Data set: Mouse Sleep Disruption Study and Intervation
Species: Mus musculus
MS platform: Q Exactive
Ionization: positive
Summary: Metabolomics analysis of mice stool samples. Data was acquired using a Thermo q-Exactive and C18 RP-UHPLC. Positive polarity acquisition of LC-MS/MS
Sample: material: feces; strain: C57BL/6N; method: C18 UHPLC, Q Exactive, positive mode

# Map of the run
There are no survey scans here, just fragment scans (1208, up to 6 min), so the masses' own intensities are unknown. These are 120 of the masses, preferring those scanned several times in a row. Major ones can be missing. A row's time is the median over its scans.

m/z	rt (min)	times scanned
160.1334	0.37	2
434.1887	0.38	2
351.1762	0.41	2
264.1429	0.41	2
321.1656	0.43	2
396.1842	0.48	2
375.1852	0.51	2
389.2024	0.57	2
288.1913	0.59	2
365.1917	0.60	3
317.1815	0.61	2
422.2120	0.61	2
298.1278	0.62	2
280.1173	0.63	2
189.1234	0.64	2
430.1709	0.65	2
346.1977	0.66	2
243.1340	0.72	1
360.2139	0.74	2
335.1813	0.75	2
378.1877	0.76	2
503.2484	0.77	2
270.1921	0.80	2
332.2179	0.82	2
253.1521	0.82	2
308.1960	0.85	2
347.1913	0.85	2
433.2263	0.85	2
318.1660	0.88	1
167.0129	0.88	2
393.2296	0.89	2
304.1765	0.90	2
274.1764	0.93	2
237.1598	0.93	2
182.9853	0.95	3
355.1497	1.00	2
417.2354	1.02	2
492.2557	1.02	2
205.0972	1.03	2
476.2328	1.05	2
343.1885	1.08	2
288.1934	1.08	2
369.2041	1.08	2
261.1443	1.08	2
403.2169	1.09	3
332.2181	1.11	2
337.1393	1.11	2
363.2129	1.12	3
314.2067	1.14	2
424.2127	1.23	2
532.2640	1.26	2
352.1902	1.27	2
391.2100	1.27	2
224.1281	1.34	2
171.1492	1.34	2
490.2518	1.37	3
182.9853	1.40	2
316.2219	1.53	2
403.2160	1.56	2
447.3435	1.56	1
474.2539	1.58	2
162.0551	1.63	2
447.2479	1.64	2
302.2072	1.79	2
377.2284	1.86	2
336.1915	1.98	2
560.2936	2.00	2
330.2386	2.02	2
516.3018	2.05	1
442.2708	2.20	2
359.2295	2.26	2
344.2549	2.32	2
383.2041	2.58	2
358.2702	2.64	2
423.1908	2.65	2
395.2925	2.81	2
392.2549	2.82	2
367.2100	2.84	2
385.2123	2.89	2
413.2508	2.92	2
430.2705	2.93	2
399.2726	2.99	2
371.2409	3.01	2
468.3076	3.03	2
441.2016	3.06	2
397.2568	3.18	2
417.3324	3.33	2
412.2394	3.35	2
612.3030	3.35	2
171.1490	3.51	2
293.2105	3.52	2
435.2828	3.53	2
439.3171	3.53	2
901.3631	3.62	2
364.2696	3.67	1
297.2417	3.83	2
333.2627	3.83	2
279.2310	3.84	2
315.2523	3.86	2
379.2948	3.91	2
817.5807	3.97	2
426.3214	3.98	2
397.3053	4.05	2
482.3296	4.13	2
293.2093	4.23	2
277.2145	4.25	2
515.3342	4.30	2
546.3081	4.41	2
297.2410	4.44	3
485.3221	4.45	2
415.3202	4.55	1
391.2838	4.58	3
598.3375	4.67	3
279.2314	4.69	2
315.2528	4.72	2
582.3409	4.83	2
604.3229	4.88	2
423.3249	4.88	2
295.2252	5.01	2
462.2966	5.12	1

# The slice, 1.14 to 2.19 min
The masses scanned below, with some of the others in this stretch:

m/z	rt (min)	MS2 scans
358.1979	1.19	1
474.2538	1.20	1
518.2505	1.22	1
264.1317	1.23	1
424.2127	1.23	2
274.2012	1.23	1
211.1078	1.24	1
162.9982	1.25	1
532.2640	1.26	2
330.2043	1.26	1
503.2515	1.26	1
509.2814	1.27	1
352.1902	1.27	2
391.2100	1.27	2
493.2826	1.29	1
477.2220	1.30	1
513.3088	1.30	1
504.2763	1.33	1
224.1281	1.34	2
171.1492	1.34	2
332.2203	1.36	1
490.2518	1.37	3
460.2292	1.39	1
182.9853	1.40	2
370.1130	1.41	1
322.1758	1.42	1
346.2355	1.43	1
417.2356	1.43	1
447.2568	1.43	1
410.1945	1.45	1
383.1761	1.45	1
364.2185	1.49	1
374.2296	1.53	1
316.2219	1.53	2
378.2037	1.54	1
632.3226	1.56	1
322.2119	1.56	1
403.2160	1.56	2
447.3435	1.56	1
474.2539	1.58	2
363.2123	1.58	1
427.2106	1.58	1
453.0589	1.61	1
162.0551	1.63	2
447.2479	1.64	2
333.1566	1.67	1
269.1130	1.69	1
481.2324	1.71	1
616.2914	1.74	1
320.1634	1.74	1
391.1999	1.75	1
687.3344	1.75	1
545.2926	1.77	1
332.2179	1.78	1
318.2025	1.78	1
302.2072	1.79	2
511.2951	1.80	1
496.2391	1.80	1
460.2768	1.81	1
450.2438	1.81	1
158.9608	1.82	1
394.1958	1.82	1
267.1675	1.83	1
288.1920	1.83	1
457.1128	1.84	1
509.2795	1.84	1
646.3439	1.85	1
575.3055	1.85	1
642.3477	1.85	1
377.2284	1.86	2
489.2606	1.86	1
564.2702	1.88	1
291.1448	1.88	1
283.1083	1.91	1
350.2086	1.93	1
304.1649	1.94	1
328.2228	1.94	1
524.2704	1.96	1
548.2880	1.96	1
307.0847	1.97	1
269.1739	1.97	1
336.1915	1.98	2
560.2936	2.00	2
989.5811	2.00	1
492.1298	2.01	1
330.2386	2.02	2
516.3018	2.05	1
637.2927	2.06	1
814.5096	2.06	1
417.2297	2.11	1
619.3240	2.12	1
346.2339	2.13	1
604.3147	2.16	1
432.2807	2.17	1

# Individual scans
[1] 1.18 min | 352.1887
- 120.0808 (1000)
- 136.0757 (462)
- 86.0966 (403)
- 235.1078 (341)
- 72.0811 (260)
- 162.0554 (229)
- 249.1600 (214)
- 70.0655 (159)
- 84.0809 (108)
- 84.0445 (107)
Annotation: C17H26N3O5+; most likely C17H25N3O5 as [M+H]+. No structure assigned. A better scan would help confirm this. Confidence 0.88.
Assigned peaks: 249.1600: C14H21N2O2+; 235.1078: C12H15N2O3+; 162.0554: C9H8NO2+; 136.0757: C8H10NO+; 86.0966: C5H12N+; 84.0809: C5H10N+; 84.0445: C4H6NO+; 72.0811: C4H10N+; 70.0655: C4H8N+

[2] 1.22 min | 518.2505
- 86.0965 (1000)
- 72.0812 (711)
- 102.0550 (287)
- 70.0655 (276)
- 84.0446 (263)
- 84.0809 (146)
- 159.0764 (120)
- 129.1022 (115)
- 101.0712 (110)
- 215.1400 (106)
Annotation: Small ions: 102.0550 C4H8NO2+, 101.0712 C4H9N2O+, 86.0965 C5H12N+, 84.0809 C5H10N+, 84.0446 C4H6NO+, 72.0812 C4H10N+, 70.0655 C4H8N+. Commonly read as 86.0965 (leucine or isoleucine immonium), 84.0446 (glutamate or glutamine fragment), 70.0655 (proline immonium), though other structures fit. No confident formula. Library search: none.

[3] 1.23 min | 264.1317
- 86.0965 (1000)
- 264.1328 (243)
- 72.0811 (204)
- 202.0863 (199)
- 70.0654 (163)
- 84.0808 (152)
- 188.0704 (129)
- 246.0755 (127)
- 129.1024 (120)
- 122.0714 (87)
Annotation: Small ions: 86.0965 C5H12N+, 84.0808 C5H10N+, 72.0811 C4H10N+, 70.0654 C4H8N+. Commonly read as 86.0965 (leucine or isoleucine immonium), 84.0808 (lysine or pipecolate immonium), 70.0654 (proline immonium), though other structures fit. No confident formula. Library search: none.

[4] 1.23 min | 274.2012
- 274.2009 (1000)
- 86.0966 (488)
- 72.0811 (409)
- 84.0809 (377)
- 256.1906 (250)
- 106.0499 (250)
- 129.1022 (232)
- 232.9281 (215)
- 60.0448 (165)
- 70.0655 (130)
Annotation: C14H28NO4+; most likely C14H27NO4 as [M+H]+. No structure assigned. Confidence 0.84.
Assigned peaks: 274.2009: precursor; 256.1906: C14H26NO3+ (loss of H2O); 106.0499: C3H8NO3+; 86.0966: C5H12N+; 84.0809: C5H10N+; 72.0811: C4H10N+; 70.0655: C4H8N+; 60.0448: C2H6NO+

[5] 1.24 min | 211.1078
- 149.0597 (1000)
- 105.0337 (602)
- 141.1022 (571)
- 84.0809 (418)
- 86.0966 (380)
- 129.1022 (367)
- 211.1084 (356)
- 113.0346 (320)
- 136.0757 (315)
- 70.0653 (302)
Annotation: Ion formula probably C10H15N2O3+. Confidence 0.84.
Assigned peaks: 211.1084: precursor; 149.0597: C9H9O2+ (loss of CH6N2O); 141.1022: C7H13N2O+ (loss of C3H2O2); 136.0757: C8H10NO+ (loss of C2H5NO2); 113.0346: C4H5N2O2+ (loss of C6H10O); 105.0337: C7H5O+; 86.0966: C5H12N+; 84.0809: C5H10N+; 70.0653: C4H8N+

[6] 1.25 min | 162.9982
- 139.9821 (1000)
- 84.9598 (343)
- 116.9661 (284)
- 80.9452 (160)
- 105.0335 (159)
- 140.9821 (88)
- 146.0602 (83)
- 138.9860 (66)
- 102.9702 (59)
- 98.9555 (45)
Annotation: Reads as inorganic or metal-containing ion. A better scan would help confirm this. Confidence 0.75.

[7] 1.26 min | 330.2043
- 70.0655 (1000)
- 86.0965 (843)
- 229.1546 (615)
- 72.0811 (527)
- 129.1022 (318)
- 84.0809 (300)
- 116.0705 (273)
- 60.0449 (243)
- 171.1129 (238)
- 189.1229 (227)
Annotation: C15H28N3O5+; most likely C15H27N3O5 as [M+H]+. No structure assigned. A better scan would help confirm this. Confidence 0.86.
Assigned peaks: 229.1546: C11H21N2O3+; 189.1229: C8H17N2O3+; 171.1129: C8H15N2O2+; 116.0705: C5H10NO2+; 86.0965: C5H12N+; 84.0809: C5H10N+; 72.0811: C4H10N+; 70.0655: C4H8N+; 60.0449: C2H6NO+
Candidates for C15H27N3O5 [M+H]+, with the chance of each: Thr-Pro-Ile, CCC(C)C(NC(=O)C1CCCN1C(=O)C(N)C(C)O)C(=O)O, p=0.11; Thr-Pro-Leu, CC(C)CC(NC(=O)C1CCCN1C(=O)C(N)C(C)O)C(=O)O, p=0.03; something else, p=0.86

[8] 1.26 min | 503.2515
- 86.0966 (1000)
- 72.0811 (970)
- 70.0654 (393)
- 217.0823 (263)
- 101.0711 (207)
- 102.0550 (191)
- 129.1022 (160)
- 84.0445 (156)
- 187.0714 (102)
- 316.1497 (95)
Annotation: Small ions: 102.0550 C4H8NO2+, 101.0711 C4H9N2O+, 86.0966 C5H12N+, 84.0445 C4H6NO+, 72.0811 C4H10N+, 70.0654 C4H8N+. Commonly read as 86.0966 (leucine or isoleucine immonium), 84.0445 (glutamate or glutamine fragment), 70.0654 (proline immonium), though other structures fit. No confident formula. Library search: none.

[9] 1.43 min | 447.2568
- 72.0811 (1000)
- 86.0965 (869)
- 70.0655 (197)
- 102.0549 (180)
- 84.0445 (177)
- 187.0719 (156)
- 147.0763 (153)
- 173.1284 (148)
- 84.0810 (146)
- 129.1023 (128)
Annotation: Small ions: 102.0549 C4H8NO2+, 86.0965 C5H12N+, 84.0810 C5H10N+, 84.0445 C4H6NO+, 72.0811 C4H10N+, 70.0655 C4H8N+. Commonly read as 86.0965 (leucine or isoleucine immonium), 84.0445 (glutamate or glutamine fragment), 70.0655 (proline immonium), though other structures fit. No confident formula. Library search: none.

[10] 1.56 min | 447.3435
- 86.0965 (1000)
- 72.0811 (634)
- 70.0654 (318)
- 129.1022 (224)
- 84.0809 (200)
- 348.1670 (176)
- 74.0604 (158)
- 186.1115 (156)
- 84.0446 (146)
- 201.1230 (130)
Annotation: Small ions: 86.0965 C5H12N+, 84.0809 C5H10N+, 84.0446 C4H6NO+, 74.0604 C3H8NO+, 72.0811 C4H10N+, 70.0654 C4H8N+. Commonly read as 86.0965 (leucine or isoleucine immonium), 84.0809 (lysine or pipecolate immonium), 70.0654 (proline immonium), though other structures fit. Candidate ion formulas, none certain: C23H47N2O6+ 0.27. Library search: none.

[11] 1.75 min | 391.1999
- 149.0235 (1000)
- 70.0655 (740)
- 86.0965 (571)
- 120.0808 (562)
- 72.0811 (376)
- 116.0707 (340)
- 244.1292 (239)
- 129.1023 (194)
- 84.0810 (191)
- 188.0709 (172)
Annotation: C19H27N4O5+; most likely C19H26N4O5 as [M+H]+. No structure assigned. A better scan would help confirm this. Confidence 0.87.
Assigned peaks: 244.1292: C10H18N3O4+; 188.0709: C11H10NO2+; 149.0235: C8H5O3+; 116.0707: C5H10NO2+; 86.0965: C5H12N+; 84.0810: C5H10N+; 72.0811: C4H10N+; 70.0655: C4H8N+
Candidates for C19H26N4O5 [M+H]+, with the chance of each: Pro-Phe-Gln, NC(=O)CCC(NC(=O)C(Cc1ccccc1)NC(=O)C1CCCN1)C(=O)O, p=0.06; Pro-Gln-Phe, NC(=O)CCC(NC(=O)C1CCCN1)C(=O)NC(Cc1ccccc1)C(=O)O, p=0.05; something else, p=0.89

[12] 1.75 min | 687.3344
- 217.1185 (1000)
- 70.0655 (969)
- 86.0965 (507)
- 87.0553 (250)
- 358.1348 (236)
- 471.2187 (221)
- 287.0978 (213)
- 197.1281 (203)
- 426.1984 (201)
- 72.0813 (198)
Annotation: C28H47N8O12+; most likely C28H46N8O12 as [M+H]+. No structure assigned. A better scan would help confirm this. Confidence 0.76.
Assigned peaks: 197.1281: C10H17N2O2+; 87.0553: C3H7N2O+; 86.0965: C5H12N+; 72.0813: C4H10N+; 70.0655: C4H8N+

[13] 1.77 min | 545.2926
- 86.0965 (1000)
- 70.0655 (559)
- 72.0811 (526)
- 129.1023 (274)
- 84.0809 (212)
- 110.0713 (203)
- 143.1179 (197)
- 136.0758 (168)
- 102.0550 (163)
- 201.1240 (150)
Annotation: Ion formula probably C23H41N6O9+. The call may need more than this one scan. Confidence 0.54.
Assigned peaks: 201.1240: C9H17N2O3+; 143.1179: C7H15N2O+; 136.0758: C8H10NO+; 110.0713: C5H8N3+; 102.0550: C4H8NO2+; 86.0965: C5H12N+; 84.0809: C5H10N+; 72.0811: C4H10N+; 70.0655: C4H8N+

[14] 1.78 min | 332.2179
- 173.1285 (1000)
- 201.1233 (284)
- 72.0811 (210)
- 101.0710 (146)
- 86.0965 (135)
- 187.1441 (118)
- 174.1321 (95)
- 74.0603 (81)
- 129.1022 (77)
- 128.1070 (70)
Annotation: C15H30N3O5+; most likely C15H29N3O5 as [M+H]+. No structure assigned. Confidence 0.97.
Assigned peaks: 201.1233: C9H17N2O3+; 187.1441: C9H19N2O2+; 173.1285: C8H17N2O2+; 128.1070: C7H14NO+; 101.0710: C4H9N2O+; 86.0965: C5H12N+; 74.0603: C3H8NO+; 72.0811: C4H10N+
Candidates for C15H29N3O5 [M+H]+, with the chance of each: Thr-Val-Leu, CC(C)CC(NC(=O)C(NC(=O)C(N)C(C)O)C(C)C)C(=O)O, p=0.20; Thr-Val-Ile, CCC(C)C(NC(=O)C(NC(=O)C(N)C(C)O)C(C)C)C(=O)O, p=0.14; something else, p=0.66

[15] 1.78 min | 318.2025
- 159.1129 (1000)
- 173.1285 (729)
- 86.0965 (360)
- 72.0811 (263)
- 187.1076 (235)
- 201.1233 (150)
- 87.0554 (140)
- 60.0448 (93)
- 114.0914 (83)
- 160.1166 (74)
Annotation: C14H28N3O5+; most likely C14H27N3O5 as [M+H]+. No structure assigned. Confidence 1.00. Class: Carboxylic acids and derivatives.
Assigned peaks: 201.1233: C9H17N2O3+; 187.1076: C8H15N2O3+; 173.1285: C8H17N2O2+; 159.1129: C7H15N2O2+; 114.0914: C6H12NO+; 87.0554: C3H7N2O+; 86.0965: C5H12N+; 72.0811: C4H10N+; 60.0448: C2H6NO+
Candidates for C14H27N3O5 [M+H]+, with the chance of each: Ser-Val-Ile, CCC(C)C(NC(=O)C(NC(=O)C(N)CO)C(C)C)C(=O)O, p=0.20; Ser-Val-Leu, CC(C)CC(NC(=O)C(NC(=O)C(N)CO)C(C)C)C(=O)O, p=0.15; Ser-Leu-Val, CC(C)CC(NC(=O)C(N)CO)C(=O)NC(C(=O)O)C(C)C, p=0.07; something else, p=0.58

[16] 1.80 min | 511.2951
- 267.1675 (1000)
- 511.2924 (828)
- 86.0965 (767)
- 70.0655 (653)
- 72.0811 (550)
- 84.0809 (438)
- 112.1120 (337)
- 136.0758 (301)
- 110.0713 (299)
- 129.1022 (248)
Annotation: C28H39N4O5+; most likely C28H38N4O5 as [M+H]+. No structure assigned. A better scan would help confirm this. Confidence 0.77.
Assigned peaks: 511.2924: precursor; 267.1675: C9H23N4O5+; 136.0758: C8H10NO+; 112.1120: C7H14N+; 110.0713: C5H8N3+; 86.0965: C5H12N+; 84.0809: C5H10N+; 72.0811: C4H10N+; 70.0655: C4H8N+
Candidates for C28H38N4O5 [M+H]+, with the chance of each: NCCCNCCCCNCCCN(C(=O)C=Cc1ccc(O)cc1)C(=O)C=Cc1ccc(O)c(O)c1, p=0.17; O=C1CC(c2ccc(O)cc2)NCCCNCCCCN(C(=O)C=Cc2ccc(O)c(O)c2)CCCN1 (in silico), p=0.04; something else, p=0.79

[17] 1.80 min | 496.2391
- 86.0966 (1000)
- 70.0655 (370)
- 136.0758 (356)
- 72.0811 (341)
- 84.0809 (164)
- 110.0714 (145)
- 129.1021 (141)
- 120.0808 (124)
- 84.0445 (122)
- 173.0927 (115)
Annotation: C20H35N5NaO8+; most likely C20H35N5O8 as [M+Na]+. No structure assigned. Another ion of the same compound would help confirm this. Confidence 0.81.
Assigned peaks: 136.0758: C8H10NO+; 110.0714: C5H8N3+; 86.0966: C5H12N+; 84.0809: C5H10N+; 84.0445: C4H6NO+; 72.0811: C4H10N+; 70.0655: C4H8N+

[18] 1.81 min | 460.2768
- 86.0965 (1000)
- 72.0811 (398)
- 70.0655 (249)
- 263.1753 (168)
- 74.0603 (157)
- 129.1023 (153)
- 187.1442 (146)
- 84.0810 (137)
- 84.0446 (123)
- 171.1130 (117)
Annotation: Ion formula probably C20H38N5O7+. A better scan would help confirm this. Confidence 0.67.
Assigned peaks: 263.1753: C15H23N2O2+; 187.1442: C9H19N2O2+; 171.1130: C8H15N2O2+; 86.0965: C5H12N+; 84.0810: C5H10N+; 84.0446: C4H6NO+; 74.0603: C3H8NO+; 72.0811: C4H10N+; 70.0655: C4H8N+

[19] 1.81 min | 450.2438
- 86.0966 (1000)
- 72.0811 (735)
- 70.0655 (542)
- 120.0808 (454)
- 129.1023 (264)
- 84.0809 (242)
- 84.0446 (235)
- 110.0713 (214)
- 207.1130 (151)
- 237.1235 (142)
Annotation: Ion formula probably C22H33N4O6+. What was isolated is the M+1 isotope of that ion. Confidence 0.57.

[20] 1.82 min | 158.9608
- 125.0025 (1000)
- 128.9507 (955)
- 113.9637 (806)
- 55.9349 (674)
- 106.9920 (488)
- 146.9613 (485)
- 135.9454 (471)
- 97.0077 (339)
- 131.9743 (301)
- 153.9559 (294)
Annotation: Reads as inorganic or metal-containing ion. Confidence 0.80.

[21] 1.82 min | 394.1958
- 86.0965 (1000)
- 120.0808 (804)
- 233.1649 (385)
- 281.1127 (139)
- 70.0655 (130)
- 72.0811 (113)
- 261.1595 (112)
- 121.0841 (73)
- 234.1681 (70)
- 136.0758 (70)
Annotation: [M+H]+ of C19H27N3O6; a weak lead is Ile-Phe-Asp, CCC(C)C(N)C(=O)NC(Cc1ccccc1)C(=O)NC(CC(=O)O)C(=O)O or something close to it. Confidence 0.50. Class: Carboxylic acids and derivatives.
Assigned peaks: 281.1127: C13H17N2O5+; 261.1595: C15H21N2O2+; 233.1649: C14H21N2O+; 136.0758: C8H10NO+; 86.0965: C5H12N+; 72.0811: C4H10N+; 70.0655: C4H8N+

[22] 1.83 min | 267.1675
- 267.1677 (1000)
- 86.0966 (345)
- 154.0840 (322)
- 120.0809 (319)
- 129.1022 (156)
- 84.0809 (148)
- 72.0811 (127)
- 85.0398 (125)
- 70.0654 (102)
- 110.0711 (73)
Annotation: C12H24N2NaO3+; most likely C12H24N2O3 as [M+Na]+. No structure assigned. Confidence 0.93. Class: Carboxylic acids and derivatives.
Assigned peaks: 267.1677: precursor; 154.0840: C6H13NNaO2+; 86.0966: C5H12N+; 85.0398: C3H5N2O+; 84.0809: C5H10N+; 72.0811: C4H10N+; 70.0654: C4H8N+
Candidates for C12H24N2O3 [M+Na]+, with the chance of each: Isoleucylisoleucine, CCC(C)C(N)C(=O)NC(C(=O)O)C(C)CC, p=0.06; H-Ile-Leu-OH, CCC(C)C(N)C(=O)NC(CC(C)C)C(=O)O, p=0.04; Leucylleucine, CC(C)CC(N)C(=O)NC(CC(C)C)C(=O)O, p=0.04; something else, p=0.86

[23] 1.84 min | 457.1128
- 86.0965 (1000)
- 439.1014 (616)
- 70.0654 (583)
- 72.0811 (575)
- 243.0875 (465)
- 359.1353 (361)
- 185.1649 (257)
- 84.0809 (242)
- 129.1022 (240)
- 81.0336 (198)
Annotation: [M+H]+ of C17H21N4O9P, probably flavin mononucleotide, Cc1cc2nc3c(O)nc(=O)nc-3n(CC(O)C(O)C(O)COP(=O)(O)O)c2cc1C. Confidence 0.84. Class: Pteridines and derivatives.
Assigned peaks: 439.1014: C17H20N4O8P+ (loss of H2O); 359.1353: C17H19N4O5+ (loss of H3PO4); 86.0965: C5H12N+; 84.0809: C5H10N+; 81.0336: C5H5O+; 72.0811: C4H10N+; 70.0654: C4H8N+
Candidates for C17H21N4O9P [M+H]+, with the chance of each: flavin mononucleotide, Cc1cc2nc3c(O)nc(=O)nc-3n(CC(O)C(O)C(O)COP(=O)(O)O)c2cc1C, p=0.84; Cc1cc2nc3c(=O)[nH]c(=O)nc-3n(CC(O)C(OP(=O)(O)O)C(O)CO)c2cc1C, p=0.04; something else, p=0.12

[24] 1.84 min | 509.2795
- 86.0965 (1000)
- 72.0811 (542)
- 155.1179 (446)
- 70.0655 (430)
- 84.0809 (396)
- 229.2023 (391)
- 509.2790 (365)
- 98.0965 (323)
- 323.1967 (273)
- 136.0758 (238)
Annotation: Small ions: 98.0965 C6H12N+, 86.0965 C5H12N+, 84.0809 C5H10N+, 72.0811 C4H10N+, 70.0655 C4H8N+. Commonly read as 86.0965 (leucine or isoleucine immonium), 84.0809 (lysine or pipecolate immonium), 70.0655 (proline immonium), though other structures fit. No confident formula. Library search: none.

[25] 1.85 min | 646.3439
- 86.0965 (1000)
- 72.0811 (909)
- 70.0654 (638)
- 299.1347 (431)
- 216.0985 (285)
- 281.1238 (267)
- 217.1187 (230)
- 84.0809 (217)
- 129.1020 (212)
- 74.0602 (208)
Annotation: Small ions: 86.0965 C5H12N+, 84.0809 C5H10N+, 74.0602 C3H8NO+, 72.0811 C4H10N+, 70.0654 C4H8N+. Commonly read as 86.0965 (leucine or isoleucine immonium), 84.0809 (lysine or pipecolate immonium), 70.0654 (proline immonium), though other structures fit. No confident formula. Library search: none.

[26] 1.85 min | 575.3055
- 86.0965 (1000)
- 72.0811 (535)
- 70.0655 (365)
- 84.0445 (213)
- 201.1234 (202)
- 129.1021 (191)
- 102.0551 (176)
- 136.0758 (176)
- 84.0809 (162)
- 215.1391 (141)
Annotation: Ion formula probably C24H43N6O10+. A better scan would help confirm this. Confidence 0.74.
Assigned peaks: 215.1391: C10H19N2O3+; 201.1234: C9H17N2O3+; 136.0758: C8H10NO+; 102.0551: C4H8NO2+; 86.0965: C5H12N+; 84.0809: C5H10N+; 84.0445: C4H6NO+; 72.0811: C4H10N+; 70.0655: C4H8N+

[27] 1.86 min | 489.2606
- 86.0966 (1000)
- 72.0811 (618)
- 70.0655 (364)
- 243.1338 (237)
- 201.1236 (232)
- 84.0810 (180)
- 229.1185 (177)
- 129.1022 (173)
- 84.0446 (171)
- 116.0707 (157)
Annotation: Small ions: 116.0707 C5H10NO2+, 86.0966 C5H12N+, 84.0810 C5H10N+, 84.0446 C4H6NO+, 72.0811 C4H10N+, 70.0655 C4H8N+. Commonly read as 86.0966 (leucine or isoleucine immonium), 84.0810 (lysine or pipecolate immonium), 84.0446 (glutamate or glutamine fragment), though other structures fit. No confident formula. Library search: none.

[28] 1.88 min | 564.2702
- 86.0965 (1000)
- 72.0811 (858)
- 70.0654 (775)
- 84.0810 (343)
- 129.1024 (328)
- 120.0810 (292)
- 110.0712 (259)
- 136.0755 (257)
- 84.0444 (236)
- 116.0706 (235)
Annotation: Small ions: 116.0706 C5H10NO2+, 86.0965 C5H12N+, 84.0810 C5H10N+, 84.0444 C4H6NO+, 72.0811 C4H10N+, 70.0654 C4H8N+. Commonly read as 86.0965 (leucine or isoleucine immonium), 84.0810 (lysine or pipecolate immonium), 84.0444 (glutamate or glutamine fragment), though other structures fit. No confident formula. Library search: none.

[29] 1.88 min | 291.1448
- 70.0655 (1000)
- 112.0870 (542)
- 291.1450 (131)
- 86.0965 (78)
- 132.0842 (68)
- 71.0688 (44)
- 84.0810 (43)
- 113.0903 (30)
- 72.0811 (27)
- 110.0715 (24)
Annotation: Candidate ion formulas, none certain: C14H19N4O3+ 0.72. Top candidate: [M+H]+ of C14H18N4O3. Assuming C14H19N4O3+: peaks explained: 112.0870 C5H10N3+, 86.0965 C5H12N+, 84.0810 C5H10N+, 70.0655 C4H8N+. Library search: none.

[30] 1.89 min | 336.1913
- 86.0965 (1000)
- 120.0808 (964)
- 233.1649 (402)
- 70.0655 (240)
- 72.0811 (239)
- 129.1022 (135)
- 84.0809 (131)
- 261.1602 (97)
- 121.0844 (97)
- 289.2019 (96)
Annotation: [M+H]+ of C17H25N3O4; a weak lead is Phe-Leu-Gly, CC(C)CC(NC(=O)C(N)Cc1ccccc1)C(=O)NCC(=O)O or something close to it. Confidence 0.52.
Assigned peaks: 261.1602: C15H21N2O2+ (loss of C2H5NO2); 233.1649: C14H21N2O+; 86.0965: C5H12N+; 84.0809: C5H10N+; 72.0811: C4H10N+; 70.0655: C4H8N+

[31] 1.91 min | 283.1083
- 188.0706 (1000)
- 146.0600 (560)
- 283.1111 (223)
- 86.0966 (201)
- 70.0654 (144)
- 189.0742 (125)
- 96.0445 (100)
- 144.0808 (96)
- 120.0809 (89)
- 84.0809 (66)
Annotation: Ion formula probably C16H15N2O3+. A better scan would help confirm this. Confidence 0.90.
Assigned peaks: 283.1111: precursor; 188.0706: C11H10NO2+ (loss of C5H5NO); 146.0600: C9H8NO+; 144.0808: C10H10N+; 96.0445: C5H6NO+; 70.0654: C4H8N+
Candidates for C16H15N2O3 [M]+, with the chance of each: O=C(O)C(Cc1c[nH]c2ccccc12)[n+]1cccc(O)c1 (in silico), p=0.18; something else, p=0.82

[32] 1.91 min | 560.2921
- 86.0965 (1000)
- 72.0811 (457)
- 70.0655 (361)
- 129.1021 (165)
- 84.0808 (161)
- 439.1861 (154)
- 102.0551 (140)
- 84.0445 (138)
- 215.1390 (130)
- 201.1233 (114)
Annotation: C24H42N5O10+; most likely C24H41N5O10 as [M+H]+. No structure assigned. Confidence 0.89. Class: Polypeptides. A better scan would help confirm this.
Assigned peaks: 215.1390: C10H19N2O3+; 201.1233: C9H17N2O3+; 102.0551: C4H8NO2+; 86.0965: C5H12N+; 84.0808: C5H10N+; 84.0445: C4H6NO+; 72.0811: C4H10N+; 70.0655: C4H8N+

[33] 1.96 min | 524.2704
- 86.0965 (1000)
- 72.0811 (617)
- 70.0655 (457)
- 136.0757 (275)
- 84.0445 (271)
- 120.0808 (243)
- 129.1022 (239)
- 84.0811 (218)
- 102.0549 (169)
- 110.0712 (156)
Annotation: Appears at about the same time as scan 32, and together they fit one molecule, C24H41N5O10, as [M+H]+ there and [M+H-2H2O]+ here. Without that clue: Ion formula probably C22H39N5NaO8+. Another ion of the same compound would help confirm this. Confidence 0.68.
Assigned peaks: 136.0757: C8H10NO+; 110.0712: C5H8N3+; 102.0549: C4H8NO2+; 86.0965: C5H12N+; 84.0811: C5H10N+; 84.0445: C4H6NO+; 72.0811: C4H10N+; 70.0655: C4H8N+

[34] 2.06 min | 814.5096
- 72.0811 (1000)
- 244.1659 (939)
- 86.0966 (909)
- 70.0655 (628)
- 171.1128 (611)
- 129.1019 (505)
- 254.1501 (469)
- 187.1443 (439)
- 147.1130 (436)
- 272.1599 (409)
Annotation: Small ions: 86.0966 C5H12N+, 72.0811 C4H10N+, 70.0655 C4H8N+. Commonly read as 86.0966 (leucine or isoleucine immonium), 70.0655 (proline immonium), though other structures fit. No confident formula. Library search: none.

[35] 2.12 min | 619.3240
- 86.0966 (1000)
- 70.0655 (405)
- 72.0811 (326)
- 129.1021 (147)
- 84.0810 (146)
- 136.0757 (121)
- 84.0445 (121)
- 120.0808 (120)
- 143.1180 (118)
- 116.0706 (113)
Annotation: Small ions: 116.0706 C5H10NO2+, 86.0966 C5H12N+, 84.0810 C5H10N+, 84.0445 C4H6NO+, 72.0811 C4H10N+, 70.0655 C4H8N+. Commonly read as 86.0966 (leucine or isoleucine immonium), 70.0655 (proline immonium), though other structures fit. No confident formula. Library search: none.

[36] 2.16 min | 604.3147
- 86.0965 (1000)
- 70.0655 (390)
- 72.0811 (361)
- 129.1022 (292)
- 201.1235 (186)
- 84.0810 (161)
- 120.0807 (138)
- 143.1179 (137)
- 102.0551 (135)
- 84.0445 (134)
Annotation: Ion formula probably C26H46N5O11+. Confidence 0.80.
Assigned peaks: 201.1235: C9H17N2O3+; 143.1179: C7H15N2O+; 102.0551: C4H8NO2+; 86.0965: C5H12N+; 84.0810: C5H10N+; 84.0445: C4H6NO+; 72.0811: C4H10N+; 70.0655: C4H8N+

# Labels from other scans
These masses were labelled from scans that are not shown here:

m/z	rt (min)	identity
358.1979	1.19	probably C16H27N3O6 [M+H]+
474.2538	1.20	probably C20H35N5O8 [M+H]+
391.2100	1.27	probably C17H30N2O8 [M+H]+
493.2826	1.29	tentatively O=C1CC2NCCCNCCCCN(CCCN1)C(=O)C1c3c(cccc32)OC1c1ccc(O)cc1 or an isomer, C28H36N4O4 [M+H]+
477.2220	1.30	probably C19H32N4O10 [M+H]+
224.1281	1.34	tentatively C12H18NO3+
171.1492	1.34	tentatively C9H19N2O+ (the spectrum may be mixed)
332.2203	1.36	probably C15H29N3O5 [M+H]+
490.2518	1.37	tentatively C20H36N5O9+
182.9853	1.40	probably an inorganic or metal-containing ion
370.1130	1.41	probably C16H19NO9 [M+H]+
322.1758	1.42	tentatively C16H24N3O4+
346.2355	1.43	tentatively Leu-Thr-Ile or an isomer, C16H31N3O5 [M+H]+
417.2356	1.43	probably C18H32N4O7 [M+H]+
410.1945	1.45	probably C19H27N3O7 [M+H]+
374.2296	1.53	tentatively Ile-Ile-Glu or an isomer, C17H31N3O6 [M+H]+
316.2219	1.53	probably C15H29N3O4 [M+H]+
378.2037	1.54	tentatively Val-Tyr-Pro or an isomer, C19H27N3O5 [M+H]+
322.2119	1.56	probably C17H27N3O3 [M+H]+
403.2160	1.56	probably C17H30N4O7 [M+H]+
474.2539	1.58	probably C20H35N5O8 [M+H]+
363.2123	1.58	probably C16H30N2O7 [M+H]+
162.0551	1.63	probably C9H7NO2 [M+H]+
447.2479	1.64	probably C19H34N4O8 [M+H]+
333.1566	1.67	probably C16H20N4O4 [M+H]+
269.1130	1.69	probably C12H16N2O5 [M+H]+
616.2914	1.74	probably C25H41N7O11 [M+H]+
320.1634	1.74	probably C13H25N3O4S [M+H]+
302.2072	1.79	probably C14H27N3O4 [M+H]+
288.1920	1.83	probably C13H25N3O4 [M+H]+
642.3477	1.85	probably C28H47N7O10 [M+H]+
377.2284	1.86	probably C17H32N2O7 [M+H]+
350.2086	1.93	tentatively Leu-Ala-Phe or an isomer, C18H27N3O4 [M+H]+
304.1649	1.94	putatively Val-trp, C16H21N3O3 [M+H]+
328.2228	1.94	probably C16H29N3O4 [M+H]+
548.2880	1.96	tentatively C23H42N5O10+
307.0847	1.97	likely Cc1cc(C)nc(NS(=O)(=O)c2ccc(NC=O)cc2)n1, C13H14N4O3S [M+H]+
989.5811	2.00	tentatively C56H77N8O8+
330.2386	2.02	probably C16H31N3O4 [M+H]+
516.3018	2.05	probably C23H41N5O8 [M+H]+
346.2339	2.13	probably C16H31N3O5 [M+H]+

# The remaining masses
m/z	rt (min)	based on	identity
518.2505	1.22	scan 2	unlabelled
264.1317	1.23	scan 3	unlabelled
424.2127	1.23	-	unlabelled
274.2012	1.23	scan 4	probably C14H27NO4 [M+H]+
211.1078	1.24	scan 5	tentatively C10H15N2O3+
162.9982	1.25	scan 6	probably an inorganic or metal-containing ion
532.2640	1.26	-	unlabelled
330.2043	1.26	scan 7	probably C15H27N3O5 [M+H]+
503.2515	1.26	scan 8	unlabelled
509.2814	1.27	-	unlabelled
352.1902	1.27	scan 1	probably C17H25N3O5 [M+H]+
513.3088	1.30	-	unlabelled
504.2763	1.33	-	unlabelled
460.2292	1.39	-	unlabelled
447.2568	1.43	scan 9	unlabelled
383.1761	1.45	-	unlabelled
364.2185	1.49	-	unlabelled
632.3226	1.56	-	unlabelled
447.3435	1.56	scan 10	unlabelled
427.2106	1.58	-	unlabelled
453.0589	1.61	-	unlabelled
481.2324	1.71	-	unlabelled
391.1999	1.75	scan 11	probably C19H26N4O5 [M+H]+
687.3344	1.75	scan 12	probably C28H46N8O12 [M+H]+
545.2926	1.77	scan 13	tentatively C23H41N6O9+
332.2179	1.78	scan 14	probably C15H29N3O5 [M+H]+
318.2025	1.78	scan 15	probably C14H27N3O5 [M+H]+
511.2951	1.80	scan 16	probably C28H38N4O5 [M+H]+
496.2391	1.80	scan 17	probably C20H35N5O8 [M+Na]+
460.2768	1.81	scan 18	tentatively C20H38N5O7+
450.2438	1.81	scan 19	perhaps an isotope peak of C22H33N4O6+
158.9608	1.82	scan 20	probably an inorganic or metal-containing ion
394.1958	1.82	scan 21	tentatively Ile-Phe-Asp or an isomer, C19H27N3O6 [M+H]+
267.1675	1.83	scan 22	probably C12H24N2O3 [M+Na]+
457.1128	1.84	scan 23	likely flavin mononucleotide, C17H21N4O9P [M+H]+
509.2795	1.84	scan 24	unlabelled
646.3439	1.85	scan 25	unlabelled
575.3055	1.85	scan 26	tentatively C24H43N6O10+
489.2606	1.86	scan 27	unlabelled
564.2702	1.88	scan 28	unlabelled
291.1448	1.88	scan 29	unlabelled
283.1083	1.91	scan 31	tentatively C16H15N2O3+
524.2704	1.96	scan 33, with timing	tentatively C22H39N5NaO8+, though it may just be [M+H-2H2O]+ of the molecule that gives 560.2936 (C24H41N5O10)
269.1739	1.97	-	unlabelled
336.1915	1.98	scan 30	tentatively Phe-Leu-Gly or an isomer, C17H25N3O4 [M+H]+
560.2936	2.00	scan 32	probably C24H41N5O10 [M+H]+
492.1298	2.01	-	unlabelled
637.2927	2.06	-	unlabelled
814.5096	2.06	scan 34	unlabelled
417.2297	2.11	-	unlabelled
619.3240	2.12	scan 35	unlabelled
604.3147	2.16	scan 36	tentatively C26H46N5O11+
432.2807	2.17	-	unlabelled